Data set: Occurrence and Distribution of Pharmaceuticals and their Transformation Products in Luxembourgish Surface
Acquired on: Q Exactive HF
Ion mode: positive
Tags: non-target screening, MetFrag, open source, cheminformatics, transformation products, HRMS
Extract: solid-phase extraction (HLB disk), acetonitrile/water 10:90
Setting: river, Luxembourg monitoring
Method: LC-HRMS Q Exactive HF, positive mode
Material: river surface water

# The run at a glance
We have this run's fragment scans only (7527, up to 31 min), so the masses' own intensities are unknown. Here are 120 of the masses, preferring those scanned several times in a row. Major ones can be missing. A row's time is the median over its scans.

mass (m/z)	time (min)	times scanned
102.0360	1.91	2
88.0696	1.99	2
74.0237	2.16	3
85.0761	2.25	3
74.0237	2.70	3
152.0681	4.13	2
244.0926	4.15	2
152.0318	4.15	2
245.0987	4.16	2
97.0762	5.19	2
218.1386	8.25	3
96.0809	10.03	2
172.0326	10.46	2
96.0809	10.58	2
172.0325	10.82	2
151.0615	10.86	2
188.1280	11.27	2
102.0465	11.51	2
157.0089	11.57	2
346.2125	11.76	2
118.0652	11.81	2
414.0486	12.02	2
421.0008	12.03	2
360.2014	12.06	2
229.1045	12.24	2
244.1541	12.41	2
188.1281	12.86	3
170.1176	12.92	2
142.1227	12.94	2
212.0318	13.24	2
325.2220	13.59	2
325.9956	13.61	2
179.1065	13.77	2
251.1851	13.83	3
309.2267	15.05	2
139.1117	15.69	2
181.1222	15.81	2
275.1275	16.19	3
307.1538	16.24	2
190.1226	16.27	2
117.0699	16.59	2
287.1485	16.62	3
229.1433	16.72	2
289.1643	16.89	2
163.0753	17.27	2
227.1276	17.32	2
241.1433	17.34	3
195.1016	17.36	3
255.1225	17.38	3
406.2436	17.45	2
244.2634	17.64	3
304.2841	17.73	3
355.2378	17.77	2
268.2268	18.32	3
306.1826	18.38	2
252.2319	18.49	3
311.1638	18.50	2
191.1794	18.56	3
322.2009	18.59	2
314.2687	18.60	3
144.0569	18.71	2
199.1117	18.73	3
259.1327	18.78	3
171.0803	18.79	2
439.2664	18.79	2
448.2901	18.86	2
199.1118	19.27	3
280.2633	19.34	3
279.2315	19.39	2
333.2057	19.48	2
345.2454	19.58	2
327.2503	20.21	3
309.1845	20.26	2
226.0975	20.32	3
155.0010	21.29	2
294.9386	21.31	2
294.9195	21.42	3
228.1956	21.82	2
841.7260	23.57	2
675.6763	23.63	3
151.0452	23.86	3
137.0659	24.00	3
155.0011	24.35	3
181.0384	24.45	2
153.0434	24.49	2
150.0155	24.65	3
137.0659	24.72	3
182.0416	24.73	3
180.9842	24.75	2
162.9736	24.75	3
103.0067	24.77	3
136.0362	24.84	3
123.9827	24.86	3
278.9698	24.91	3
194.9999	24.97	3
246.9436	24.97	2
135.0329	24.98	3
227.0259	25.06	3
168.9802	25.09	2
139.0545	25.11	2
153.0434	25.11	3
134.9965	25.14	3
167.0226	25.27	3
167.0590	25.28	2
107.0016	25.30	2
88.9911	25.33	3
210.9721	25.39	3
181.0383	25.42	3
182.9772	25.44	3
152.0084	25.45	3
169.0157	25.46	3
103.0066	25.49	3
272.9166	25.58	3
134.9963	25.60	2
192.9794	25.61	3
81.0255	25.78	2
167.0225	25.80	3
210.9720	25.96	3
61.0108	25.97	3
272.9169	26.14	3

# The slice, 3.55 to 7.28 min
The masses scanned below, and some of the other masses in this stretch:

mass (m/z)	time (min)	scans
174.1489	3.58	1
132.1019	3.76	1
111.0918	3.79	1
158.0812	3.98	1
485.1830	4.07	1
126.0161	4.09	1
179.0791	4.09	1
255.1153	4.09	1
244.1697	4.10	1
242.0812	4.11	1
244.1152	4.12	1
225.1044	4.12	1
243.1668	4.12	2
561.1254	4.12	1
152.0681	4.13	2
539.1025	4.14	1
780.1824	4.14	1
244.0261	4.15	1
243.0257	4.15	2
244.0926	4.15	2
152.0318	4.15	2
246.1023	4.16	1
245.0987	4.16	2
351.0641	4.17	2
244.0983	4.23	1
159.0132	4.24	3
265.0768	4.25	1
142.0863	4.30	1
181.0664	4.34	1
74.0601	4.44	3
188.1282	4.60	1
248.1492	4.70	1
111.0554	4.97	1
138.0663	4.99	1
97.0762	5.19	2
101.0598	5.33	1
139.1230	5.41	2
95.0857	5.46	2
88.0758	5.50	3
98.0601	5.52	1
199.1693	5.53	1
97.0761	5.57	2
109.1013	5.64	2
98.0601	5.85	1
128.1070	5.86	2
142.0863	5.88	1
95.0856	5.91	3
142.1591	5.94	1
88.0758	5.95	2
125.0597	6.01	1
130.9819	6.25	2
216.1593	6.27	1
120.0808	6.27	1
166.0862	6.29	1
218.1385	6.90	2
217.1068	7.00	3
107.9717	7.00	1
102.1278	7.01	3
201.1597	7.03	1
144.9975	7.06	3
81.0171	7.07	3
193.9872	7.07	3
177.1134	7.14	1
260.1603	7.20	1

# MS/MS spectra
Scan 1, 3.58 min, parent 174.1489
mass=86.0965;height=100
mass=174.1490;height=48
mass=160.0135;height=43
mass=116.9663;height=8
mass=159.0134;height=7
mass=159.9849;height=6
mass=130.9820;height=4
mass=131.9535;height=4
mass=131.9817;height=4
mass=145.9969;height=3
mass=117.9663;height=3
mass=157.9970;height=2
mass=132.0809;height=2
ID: Likely formula C9H19NO2 ([M+H]+, ion C9H20NO2+). Estimated probability 0.93.
Assigned peaks: 86.0965 C5H12N+ loss of C4H8O2; 174.1490 C9H20NO2+ (precursor)

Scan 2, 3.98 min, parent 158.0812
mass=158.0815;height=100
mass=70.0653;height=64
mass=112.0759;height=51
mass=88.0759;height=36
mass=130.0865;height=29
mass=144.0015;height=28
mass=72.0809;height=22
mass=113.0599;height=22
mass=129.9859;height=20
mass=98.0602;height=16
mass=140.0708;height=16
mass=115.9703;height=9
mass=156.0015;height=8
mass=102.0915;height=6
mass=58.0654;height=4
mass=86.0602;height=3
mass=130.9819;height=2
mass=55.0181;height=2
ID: Likely formula C7H11NO3 ([M+H]+, ion C7H12NO3+). Estimated probability 0.78.
Assigned peaks: 58.0654 C3H8N+; 70.0653 C4H8N+ loss of C3H4O3; 72.0809 C4H10N+ loss of C3H2O3; 86.0602 C4H8NO+ loss of C3H4O2; 88.0759 C4H10NO+ loss of C3H2O2; 98.0602 C5H8NO+ loss of C2H4O2; 102.0915 C5H12NO+ loss of C2O2; 112.0759 C6H10NO+ loss of CH2O2; 113.0599 C6H9O2+ loss of CH3NO; 130.0865 C6H12NO2+ loss of CO; 140.0708 C7H10NO2+ loss of H2O; 158.0815 C7H12NO3+ (precursor)

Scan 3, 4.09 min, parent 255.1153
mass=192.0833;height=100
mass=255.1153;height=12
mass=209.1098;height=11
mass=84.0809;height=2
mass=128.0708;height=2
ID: Likely formula C9H16F2N2O4 ([M+H]+, ion C9H17F2N2O4+). Estimated probability 0.96.
Assigned peaks: 192.0833 C8H12F2NO2+ loss of CH5NO2; 209.1098 C8H15F2N2O2+ loss of CH2O2; 255.1153 C9H17F2N2O4+ (precursor)
Candidates for C9H16F2N2O4 [M+H]+, with the chance of each: NC(CCCCNCC(F)(F)C(=O)O)C(=O)O (in silico), p=12%; NC(CCCCC(N)(C(=O)O)C(F)F)C(=O)O (in silico), p=4%; none of these, p=84%

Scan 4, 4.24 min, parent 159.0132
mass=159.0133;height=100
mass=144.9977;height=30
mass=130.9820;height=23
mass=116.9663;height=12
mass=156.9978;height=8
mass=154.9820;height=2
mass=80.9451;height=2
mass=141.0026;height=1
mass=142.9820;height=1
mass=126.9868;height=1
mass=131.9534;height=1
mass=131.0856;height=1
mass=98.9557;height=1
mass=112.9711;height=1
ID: Likely inorganic or metal-containing ion. A better scan would help confirm this. Estimated probability 0.78.

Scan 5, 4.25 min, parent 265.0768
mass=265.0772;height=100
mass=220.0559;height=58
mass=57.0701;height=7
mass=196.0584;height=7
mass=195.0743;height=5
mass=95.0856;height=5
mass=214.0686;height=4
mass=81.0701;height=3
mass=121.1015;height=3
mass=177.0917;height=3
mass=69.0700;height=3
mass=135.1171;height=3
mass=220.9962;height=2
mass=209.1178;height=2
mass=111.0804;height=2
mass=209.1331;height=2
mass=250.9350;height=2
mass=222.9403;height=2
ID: [M+Na]+ of C8H13F3N2O3; best candidate, uncertain: N(6)-trifluoroacetyl-lysine, NC(CCCCNC(=O)C(F)(F)F)C(=O)O. Another ion of the same compound would help confirm this. Estimated probability 0.51.
Assigned peaks: 57.0701 C4H9+; 69.0700 C5H9+; 81.0701 C6H9+; 95.0856 C7H11+; 196.0584 C7H9F3NO2+ loss of CH4NNaO; 214.0686 C7H11F3NO3+ loss of CH2NNa; 220.0559 C7H10F3NNaO2+ loss of CH3NO; 265.0772 C8H13F3N2NaO3+ (precursor)

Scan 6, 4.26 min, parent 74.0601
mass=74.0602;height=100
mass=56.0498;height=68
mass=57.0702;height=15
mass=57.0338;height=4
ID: Likely formula C3H7NO ([M+H]+, ion C3H8NO+). Estimated probability 0.92.
Assigned peaks: 56.0498 C3H6N+ loss of H2O; 57.0338 C3H5O+ loss of NH3; 74.0602 C3H8NO+ (precursor)
Candidates for C3H7NO [M+H]+, with the chance of each: Aminoacetone, CC(=O)CN, p=51%; none of these, p=49%

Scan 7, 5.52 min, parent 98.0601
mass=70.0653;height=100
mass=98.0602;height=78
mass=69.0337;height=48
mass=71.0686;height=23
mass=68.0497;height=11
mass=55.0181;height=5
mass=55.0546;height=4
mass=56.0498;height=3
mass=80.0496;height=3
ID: Ion formula C5H8NO+; adduct and structure open. Estimated probability 1.00.
Assigned peaks: 55.0181 C3H3O+ loss of C2H5N; 55.0546 C4H7+ loss of HNCO; 68.0497 C4H6N+ loss of CH2O; 69.0337 C4H5O+ loss of CH3N; 70.0653 C4H8N+ loss of CO; 98.0602 C5H8NO+ (precursor)

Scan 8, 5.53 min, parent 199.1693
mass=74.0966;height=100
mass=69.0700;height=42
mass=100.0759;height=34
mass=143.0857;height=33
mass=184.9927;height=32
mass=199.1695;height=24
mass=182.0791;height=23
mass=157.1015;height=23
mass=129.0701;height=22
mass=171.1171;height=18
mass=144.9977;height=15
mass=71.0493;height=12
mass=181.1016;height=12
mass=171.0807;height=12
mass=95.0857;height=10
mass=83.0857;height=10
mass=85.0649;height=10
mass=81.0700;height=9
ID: Ion formula probably C12H23O2+. Some main peaks are unassigned, so the spectrum may be mixed.

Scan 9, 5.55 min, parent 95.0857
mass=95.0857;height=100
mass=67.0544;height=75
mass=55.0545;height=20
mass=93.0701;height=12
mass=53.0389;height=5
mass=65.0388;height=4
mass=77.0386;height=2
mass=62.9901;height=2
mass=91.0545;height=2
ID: Ion formula C7H11+; adduct and structure open. Estimated probability 1.00.
Assigned peaks: 53.0389 C4H5+ loss of C3H6; 55.0545 C4H7+ loss of C3H4; 65.0388 C5H5+ loss of C2H6; 67.0544 C5H7+ loss of C2H4; 95.0857 C7H11+ (precursor)

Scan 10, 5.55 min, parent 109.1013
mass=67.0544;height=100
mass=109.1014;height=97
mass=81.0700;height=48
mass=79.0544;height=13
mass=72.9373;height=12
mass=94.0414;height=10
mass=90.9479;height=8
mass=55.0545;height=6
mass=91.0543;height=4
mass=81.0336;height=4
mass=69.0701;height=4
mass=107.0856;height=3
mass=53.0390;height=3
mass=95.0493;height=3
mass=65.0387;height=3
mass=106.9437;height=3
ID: Ion formula C8H13+; adduct and structure open. Estimated probability 1.00.
Assigned peaks: 55.0545 C4H7+ loss of C4H6; 67.0544 C5H7+ loss of C3H6; 79.0544 C6H7+ loss of C2H6; 81.0700 C6H9+ loss of C2H4; 109.1014 C8H13+ (precursor)

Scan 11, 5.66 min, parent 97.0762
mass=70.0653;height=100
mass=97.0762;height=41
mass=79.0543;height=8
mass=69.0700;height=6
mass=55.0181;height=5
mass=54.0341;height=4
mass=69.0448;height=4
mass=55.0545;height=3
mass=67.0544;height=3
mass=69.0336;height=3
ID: Likely formula C5H8N2 ([M+H]+, ion C5H9N2+). Estimated probability 0.92.
Assigned peaks: 54.0341 C3H4N+ loss of C2H5N; 70.0653 C4H8N+ loss of HCN; 97.0762 C5H9N2+ (precursor)
Candidates for C5H8N2 [M+H]+, with the chance of each: pyrrolidine-2-carbonitrile, N#CC1CCCN1, p=30%; none of these, p=70%

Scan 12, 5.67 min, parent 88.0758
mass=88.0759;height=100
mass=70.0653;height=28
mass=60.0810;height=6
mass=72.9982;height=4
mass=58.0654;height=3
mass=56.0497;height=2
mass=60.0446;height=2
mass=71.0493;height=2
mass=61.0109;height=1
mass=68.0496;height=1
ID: Likely formula C4H9NO ([M+H]+, ion C4H10NO+). Estimated probability 0.92.
Assigned peaks: 56.0497 C3H6N+ loss of CH4O; 58.0654 C3H8N+ loss of CH2O; 60.0446 C2H6NO+ loss of C2H4; 60.0810 C3H10N+ loss of CO; 70.0653 C4H8N+ loss of H2O; 71.0493 C4H7O+ loss of NH3; 88.0759 C4H10NO+ (precursor)
Candidates for C4H9NO [M+H]+, with the chance of each: 3-iminobutan-2-ol, CC(=N)C(C)O, p=7%; 4-iminobutan-2-ol, CC(O)CC=N, p=7%; 4-iminobutan-1-ol, N=CCCCO, p=5%; none of these, p=81%

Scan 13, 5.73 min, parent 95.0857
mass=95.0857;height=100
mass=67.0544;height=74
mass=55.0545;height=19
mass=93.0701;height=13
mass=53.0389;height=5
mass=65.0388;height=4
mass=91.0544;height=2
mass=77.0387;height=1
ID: Ion formula C7H11+; adduct and structure open. Estimated probability 1.00.
Assigned peaks: 53.0389 C4H5+ loss of C3H6; 55.0545 C4H7+ loss of C3H4; 65.0388 C5H5+ loss of C2H6; 67.0544 C5H7+ loss of C2H4; 95.0857 C7H11+ (precursor)

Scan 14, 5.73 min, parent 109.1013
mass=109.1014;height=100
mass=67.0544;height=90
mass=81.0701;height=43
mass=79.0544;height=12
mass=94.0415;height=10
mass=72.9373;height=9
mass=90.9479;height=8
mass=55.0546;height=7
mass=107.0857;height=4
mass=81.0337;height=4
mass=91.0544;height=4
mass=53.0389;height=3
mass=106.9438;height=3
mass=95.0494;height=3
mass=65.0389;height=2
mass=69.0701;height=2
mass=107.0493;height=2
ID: Ion formula C8H13+; adduct and structure open. Estimated probability 1.00.
Assigned peaks: 55.0546 C4H7+ loss of C4H6; 67.0544 C5H7+ loss of C3H6; 79.0544 C6H7+ loss of C2H6; 81.0701 C6H9+ loss of C2H4; 109.1014 C8H13+ (precursor)

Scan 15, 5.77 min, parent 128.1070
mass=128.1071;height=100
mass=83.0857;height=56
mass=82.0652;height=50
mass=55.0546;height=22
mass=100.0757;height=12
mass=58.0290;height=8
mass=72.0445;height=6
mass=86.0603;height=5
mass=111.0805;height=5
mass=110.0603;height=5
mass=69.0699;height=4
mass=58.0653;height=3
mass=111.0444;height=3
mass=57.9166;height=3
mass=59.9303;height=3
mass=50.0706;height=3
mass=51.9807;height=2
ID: Ion formula C7H14NO+; adduct and structure open. Estimated probability 1.00.
Assigned peaks: 55.0546 C4H7+ loss of C3H7NO; 58.0290 C2H4NO+ loss of C5H10; 58.0653 C3H8N+ loss of C4H6O; 69.0699 C5H9+ loss of C2H5NO; 72.0445 C3H6NO+ loss of C4H8; 82.0652 C5H8N+ loss of C2H6O; 83.0857 C6H11+ loss of CH3NO; 86.0603 C4H8NO+ loss of C3H6; 100.0757 C5H10NO+ loss of C2H4; 111.0805 C7H11O+ loss of NH3; 128.1071 C7H14NO+ (precursor)

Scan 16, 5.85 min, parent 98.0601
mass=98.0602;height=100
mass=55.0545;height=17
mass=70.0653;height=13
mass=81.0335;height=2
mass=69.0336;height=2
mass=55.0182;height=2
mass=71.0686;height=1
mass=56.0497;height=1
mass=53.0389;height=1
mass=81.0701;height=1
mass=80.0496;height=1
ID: Ion formula C5H8NO+; adduct and structure open. Estimated probability 1.00.
Assigned peaks: 53.0389 C4H5+ loss of CH3NO; 55.0182 C3H3O+ loss of C2H5N; 55.0545 C4H7+ loss of HNCO; 56.0497 C3H6N+ loss of C2H2O; 69.0336 C4H5O+ loss of CH3N; 70.0653 C4H8N+ loss of CO; 80.0496 C5H6N+ loss of H2O; 81.0335 C5H5O+ loss of NH3; 98.0602 C5H8NO+ (precursor)

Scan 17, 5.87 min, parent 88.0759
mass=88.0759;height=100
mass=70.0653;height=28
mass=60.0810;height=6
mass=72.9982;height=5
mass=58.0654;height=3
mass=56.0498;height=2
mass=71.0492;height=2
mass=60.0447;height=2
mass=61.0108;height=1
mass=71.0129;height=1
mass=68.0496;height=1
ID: Likely formula C4H9NO ([M+H]+, ion C4H10NO+). Estimated probability 0.79.
Assigned peaks: 56.0498 C3H6N+ loss of CH4O; 58.0654 C3H8N+ loss of CH2O; 60.0447 C2H6NO+ loss of C2H4; 60.0810 C3H10N+ loss of CO; 70.0653 C4H8N+ loss of H2O; 71.0492 C4H7O+ loss of NH3; 88.0759 C4H10NO+ (precursor)
Candidates for C4H9NO [M+H]+, with the chance of each: 2-methylazetidin-2-ol, CC1(O)CCN1, p=4%; 3-aminobut-3-en-2-ol, C=C(N)C(C)O, p=4%; 1-imino-2-methylpropan-2-ol, CC(C)(O)C=N, p=3%; none of these, p=89%

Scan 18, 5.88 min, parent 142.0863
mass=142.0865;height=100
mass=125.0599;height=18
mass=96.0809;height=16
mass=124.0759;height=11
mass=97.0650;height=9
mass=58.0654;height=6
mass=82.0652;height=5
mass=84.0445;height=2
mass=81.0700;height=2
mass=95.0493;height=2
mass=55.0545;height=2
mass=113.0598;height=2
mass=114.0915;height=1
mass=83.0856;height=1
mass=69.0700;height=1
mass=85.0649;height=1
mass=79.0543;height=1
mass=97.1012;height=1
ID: Ion formula C7H12NO2+; adduct and structure open. Estimated probability 0.99.
Assigned peaks: 55.0545 C4H7+ loss of C3H5NO2; 58.0654 C3H8N+ loss of C4H4O2; 69.0700 C5H9+ loss of C2H3NO2; 79.0543 C6H7+ loss of CH5NO2; 81.0700 C6H9+ loss of CH3NO2; 82.0652 C5H8N+ loss of C2H4O2; 83.0856 C6H11+ loss of CHNO2; 84.0445 C4H6NO+ loss of C3H6O; 85.0649 C5H9O+ loss of C2H3NO; 95.0493 C6H7O+ loss of CH5NO; 96.0809 C6H10N+ loss of CH2O2; 97.0650 C6H9O+ loss of CH3NO; 113.0598 C6H9O2+ loss of CH3N; 114.0915 C6H12NO+ loss of CO; 124.0759 C7H10NO+ loss of H2O; 125.0599 C7H9O2+ loss of NH3; 142.0865 C7H12NO2+ (precursor)

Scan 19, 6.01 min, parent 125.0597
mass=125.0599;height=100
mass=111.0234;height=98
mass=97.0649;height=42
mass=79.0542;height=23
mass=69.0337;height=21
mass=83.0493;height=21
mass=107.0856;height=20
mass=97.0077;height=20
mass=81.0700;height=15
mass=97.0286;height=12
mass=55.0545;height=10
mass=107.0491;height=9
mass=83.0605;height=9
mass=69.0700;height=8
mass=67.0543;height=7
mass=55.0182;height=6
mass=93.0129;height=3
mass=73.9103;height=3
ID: Ion formula C7H9O2+; adduct and structure open. Estimated probability 1.00.
Assigned peaks: 55.0182 C3H3O+ loss of C4H6O; 55.0545 C4H7+ loss of C3H2O2; 67.0543 C5H7+ loss of C2H2O2; 69.0337 C4H5O+ loss of C3H4O; 69.0700 C5H9+ loss of C2O2; 79.0542 C6H7+ loss of CH2O2; 81.0700 C6H9+ loss of CO2; 83.0493 C5H7O+ loss of C2H2O; 97.0286 C5H5O2+ loss of C2H4; 97.0649 C6H9O+ loss of CO; 107.0491 C7H7O+ loss of H2O; 125.0599 C7H9O2+ (precursor)

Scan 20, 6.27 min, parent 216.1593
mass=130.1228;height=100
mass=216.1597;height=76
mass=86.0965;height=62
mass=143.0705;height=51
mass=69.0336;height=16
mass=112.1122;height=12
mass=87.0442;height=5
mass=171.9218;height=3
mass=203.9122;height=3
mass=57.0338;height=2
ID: Likely formula C11H21NO3 ([M+H]+, ion C11H22NO3+). Estimated probability 0.98.
Assigned peaks: 69.0336 C4H5O+; 86.0965 C5H12N+; 87.0442 C4H7O2+; 112.1122 C7H14N+; 130.1228 C7H16NO+ loss of C4H6O2; 143.0705 C7H11O3+ loss of C4H11N; 216.1597 C11H22NO3+ (precursor)
Candidates for C11H21NO3 [M+H]+, with the chance of each: [3-(butylamino)-2-hydroxypropyl] 2-methylprop-2-enoate, C=C(C)C(=O)OCC(O)CNCCCC, p=9%; [3-(diethylamino)-2-hydroxypropyl] 2-methylprop-2-enoate, C=C(C)C(=O)OCC(O)CN(CC)CC, p=4%; none of these, p=87%

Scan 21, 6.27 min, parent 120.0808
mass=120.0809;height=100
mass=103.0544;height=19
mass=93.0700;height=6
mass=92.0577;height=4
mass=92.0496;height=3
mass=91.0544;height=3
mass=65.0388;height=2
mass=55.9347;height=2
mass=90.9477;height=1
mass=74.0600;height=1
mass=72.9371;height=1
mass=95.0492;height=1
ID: Ion formula C8H10N+; adduct and structure open. May be an in-source fragment. Estimated probability 1.00.
Assigned peaks: 65.0388 C5H5+ loss of C3H5N; 91.0544 C7H7+ loss of CH3N; 92.0496 C6H6N+ loss of C2H4; 93.0700 C7H9+ loss of HCN; 103.0544 C8H7+ loss of NH3; 120.0809 C8H10N+ (precursor)

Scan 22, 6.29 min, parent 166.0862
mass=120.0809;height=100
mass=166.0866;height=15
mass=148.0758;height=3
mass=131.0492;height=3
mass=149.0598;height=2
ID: [M+H]+ of C9H11NO2: Phenylalanine, NC(Cc1ccccc1)C(=O)O. Estimated probability 0.93.
Assigned peaks: 120.0809 C8H10N+ phenylalanine immonium; 166.0866 C9H12NO2+ (precursor)
Candidates for C9H11NO2 [M+H]+, with the chance of each: Phenylalanine, NC(Cc1ccccc1)C(=O)O, p=93%; none of these, p=7%

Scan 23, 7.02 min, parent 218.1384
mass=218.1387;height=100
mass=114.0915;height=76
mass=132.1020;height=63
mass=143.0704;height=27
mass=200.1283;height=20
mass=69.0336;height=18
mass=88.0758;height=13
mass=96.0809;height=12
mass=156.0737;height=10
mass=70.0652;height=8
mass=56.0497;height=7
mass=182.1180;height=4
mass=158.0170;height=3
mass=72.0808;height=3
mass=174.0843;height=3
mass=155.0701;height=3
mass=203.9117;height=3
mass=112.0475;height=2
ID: Ion formula C10H20NO4+; adduct and structure open. Estimated probability 1.00.
Assigned peaks: 56.0497 C3H6N+; 69.0336 C4H5O+; 70.0652 C4H8N+; 88.0758 C4H10NO+; 96.0809 C6H10N+; 114.0915 C6H12NO+; 132.1020 C6H14NO2+ loss of C4H6O2; 143.0704 C7H11O3+ loss of C3H9NO; 182.1180 C10H16NO2+ loss of 2 H2O; 200.1283 C10H18NO3+ loss of H2O; 218.1387 C10H20NO4+ (precursor)

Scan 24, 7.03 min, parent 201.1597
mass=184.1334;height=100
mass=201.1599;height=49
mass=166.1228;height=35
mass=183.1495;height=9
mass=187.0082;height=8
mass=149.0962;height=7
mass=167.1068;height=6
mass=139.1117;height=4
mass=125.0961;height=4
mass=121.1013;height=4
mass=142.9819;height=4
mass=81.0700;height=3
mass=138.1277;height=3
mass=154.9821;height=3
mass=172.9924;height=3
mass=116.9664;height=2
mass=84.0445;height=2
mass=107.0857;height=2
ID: Ion formula C10H21N2O2+; adduct and structure open. Estimated probability 0.99.
Assigned peaks: 125.0961 C8H13O+ loss of C2H8N2O; 139.1117 C9H15O+ loss of CH6N2O; 166.1228 C10H16NO+ loss of H2O + NH3; 183.1495 C10H19N2O+ loss of H2O; 184.1334 C10H18NO2+ loss of NH3; 201.1599 C10H21N2O2+ (precursor)

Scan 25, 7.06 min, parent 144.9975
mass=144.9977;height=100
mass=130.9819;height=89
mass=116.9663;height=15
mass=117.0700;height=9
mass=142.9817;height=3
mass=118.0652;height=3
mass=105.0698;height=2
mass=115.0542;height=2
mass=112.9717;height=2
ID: Likely inorganic or metal-containing ion. Estimated probability 0.80.

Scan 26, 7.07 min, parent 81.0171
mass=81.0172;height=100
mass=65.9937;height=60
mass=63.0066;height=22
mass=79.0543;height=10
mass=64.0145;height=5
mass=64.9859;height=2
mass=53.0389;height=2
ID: Losses from the precursor: H2O to 63.0066.

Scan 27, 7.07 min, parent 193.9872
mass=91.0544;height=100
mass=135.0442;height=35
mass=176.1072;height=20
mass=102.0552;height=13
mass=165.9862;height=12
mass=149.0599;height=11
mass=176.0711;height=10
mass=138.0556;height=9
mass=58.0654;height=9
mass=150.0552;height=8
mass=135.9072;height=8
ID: No annotation.

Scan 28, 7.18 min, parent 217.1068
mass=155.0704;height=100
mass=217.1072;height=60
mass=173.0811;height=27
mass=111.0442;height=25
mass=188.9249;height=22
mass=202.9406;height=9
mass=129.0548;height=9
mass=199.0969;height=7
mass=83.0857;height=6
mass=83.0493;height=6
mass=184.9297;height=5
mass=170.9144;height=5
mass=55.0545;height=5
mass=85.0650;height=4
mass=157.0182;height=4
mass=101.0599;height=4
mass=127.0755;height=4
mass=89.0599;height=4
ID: Likely formula C10H16O5 ([M+H]+, ion C10H17O5+). Estimated probability 0.80.
Assigned peaks: 55.0545 C4H7+; 83.0493 C5H7O+; 83.0857 C6H11+; 85.0650 C5H9O+; 101.0599 C5H9O2+; 111.0442 C6H7O2+; 127.0755 C7H11O2+ loss of C3H6O3; 129.0548 C6H9O3+ loss of C4H8O2; 155.0704 C8H11O3+ loss of C2H6O2; 173.0811 C8H13O4+ loss of C2H4O; 199.0969 C10H15O4+ loss of H2O; 217.1072 C10H17O5+ (precursor)
Candidates, with the chance of each: Lactone G (AA-DEG), O=C1CCCCC(=O)OCCOCCO1 as [M+H]+, p=21%; bis(2-hydroxyethyl) hexanedioate, O=C(CCCCC(=O)OCCO)OCCO as [M+H-H2O]+, p=6%; none of these, p=73%

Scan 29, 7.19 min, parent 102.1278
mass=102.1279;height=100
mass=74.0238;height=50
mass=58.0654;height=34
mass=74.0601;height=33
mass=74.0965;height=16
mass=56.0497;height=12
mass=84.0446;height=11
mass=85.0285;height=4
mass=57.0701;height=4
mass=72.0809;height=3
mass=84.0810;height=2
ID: Likely formula C6H15N ([M+H]+, ion C6H16N+).

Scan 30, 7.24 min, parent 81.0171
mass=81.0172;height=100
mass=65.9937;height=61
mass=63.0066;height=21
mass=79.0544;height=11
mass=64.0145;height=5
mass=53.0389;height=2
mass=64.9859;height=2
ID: Losses from the precursor: H2O to 63.0066.

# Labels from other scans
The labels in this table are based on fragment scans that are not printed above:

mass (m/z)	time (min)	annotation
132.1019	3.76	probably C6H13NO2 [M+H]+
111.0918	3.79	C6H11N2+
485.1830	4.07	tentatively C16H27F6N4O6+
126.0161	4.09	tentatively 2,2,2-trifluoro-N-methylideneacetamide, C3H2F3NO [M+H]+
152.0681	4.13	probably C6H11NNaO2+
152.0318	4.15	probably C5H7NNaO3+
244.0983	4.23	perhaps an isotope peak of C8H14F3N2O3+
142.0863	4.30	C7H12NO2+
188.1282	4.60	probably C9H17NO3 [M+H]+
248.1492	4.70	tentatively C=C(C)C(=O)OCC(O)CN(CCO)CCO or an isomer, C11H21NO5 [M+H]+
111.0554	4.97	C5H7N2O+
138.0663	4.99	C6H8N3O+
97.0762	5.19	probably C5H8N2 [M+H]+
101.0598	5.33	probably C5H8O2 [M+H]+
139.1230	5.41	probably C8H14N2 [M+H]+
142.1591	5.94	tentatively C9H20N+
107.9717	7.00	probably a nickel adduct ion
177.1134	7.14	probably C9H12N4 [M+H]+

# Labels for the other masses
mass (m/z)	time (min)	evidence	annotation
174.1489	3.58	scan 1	probably C9H19NO2 [M+H]+
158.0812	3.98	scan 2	probably C7H11NO3 [M+H]+
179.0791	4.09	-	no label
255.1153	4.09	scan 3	probably C9H16F2N2O4 [M+H]+
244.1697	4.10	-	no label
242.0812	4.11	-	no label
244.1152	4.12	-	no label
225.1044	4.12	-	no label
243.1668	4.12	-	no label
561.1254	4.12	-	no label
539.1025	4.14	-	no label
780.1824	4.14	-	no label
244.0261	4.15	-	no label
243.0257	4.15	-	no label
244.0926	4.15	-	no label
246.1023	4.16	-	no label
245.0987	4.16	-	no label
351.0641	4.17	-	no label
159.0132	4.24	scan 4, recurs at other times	probably an inorganic or metal-containing ion (perhaps background, or a peak's tail)
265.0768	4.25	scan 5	tentatively N(6)-trifluoroacetyl-lysine, C8H13F3N2O3 [M+Na]+
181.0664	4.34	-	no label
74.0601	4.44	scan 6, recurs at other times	probably C3H7NO [M+H]+ (perhaps background, or a peak's tail)
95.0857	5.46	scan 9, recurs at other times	C7H11+ (perhaps background, or a peak's tail)
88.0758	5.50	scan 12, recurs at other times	probably C4H9NO [M+H]+ (perhaps background, or a peak's tail)
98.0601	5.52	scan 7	C5H8NO+
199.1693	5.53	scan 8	tentatively C12H23O2+ (the spectrum may be mixed)
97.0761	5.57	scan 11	probably C5H8N2 [M+H]+
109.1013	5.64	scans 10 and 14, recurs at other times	C8H13+ (perhaps background, or a peak's tail)
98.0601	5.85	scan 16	C5H8NO+
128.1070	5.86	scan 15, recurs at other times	C7H14NO+ (perhaps background, or a peak's tail)
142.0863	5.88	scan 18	C7H12NO2+
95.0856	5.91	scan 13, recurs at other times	C7H11+ (perhaps background, or a peak's tail)
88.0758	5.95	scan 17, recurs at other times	probably C4H9NO [M+H]+ (perhaps background, or a peak's tail)
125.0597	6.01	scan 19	C7H9O2+
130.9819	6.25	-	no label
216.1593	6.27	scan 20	probably C11H21NO3 [M+H]+
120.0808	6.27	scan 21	C8H10N+
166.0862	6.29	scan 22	Phenylalanine, C9H11NO2 [M+H]+
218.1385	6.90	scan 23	C10H20NO4+
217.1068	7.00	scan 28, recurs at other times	probably C10H16O5 [M+H]+ (perhaps background, or a peak's tail)
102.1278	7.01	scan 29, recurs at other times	probably C6H15N [M+H]+ (perhaps background, or a peak's tail)
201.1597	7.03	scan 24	C10H21N2O2+
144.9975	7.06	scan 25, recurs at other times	probably an inorganic or metal-containing ion (perhaps background, or a peak's tail)
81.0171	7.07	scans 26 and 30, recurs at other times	no label (perhaps background, or a peak's tail)
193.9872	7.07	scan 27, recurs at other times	no label (perhaps background, or a peak's tail)
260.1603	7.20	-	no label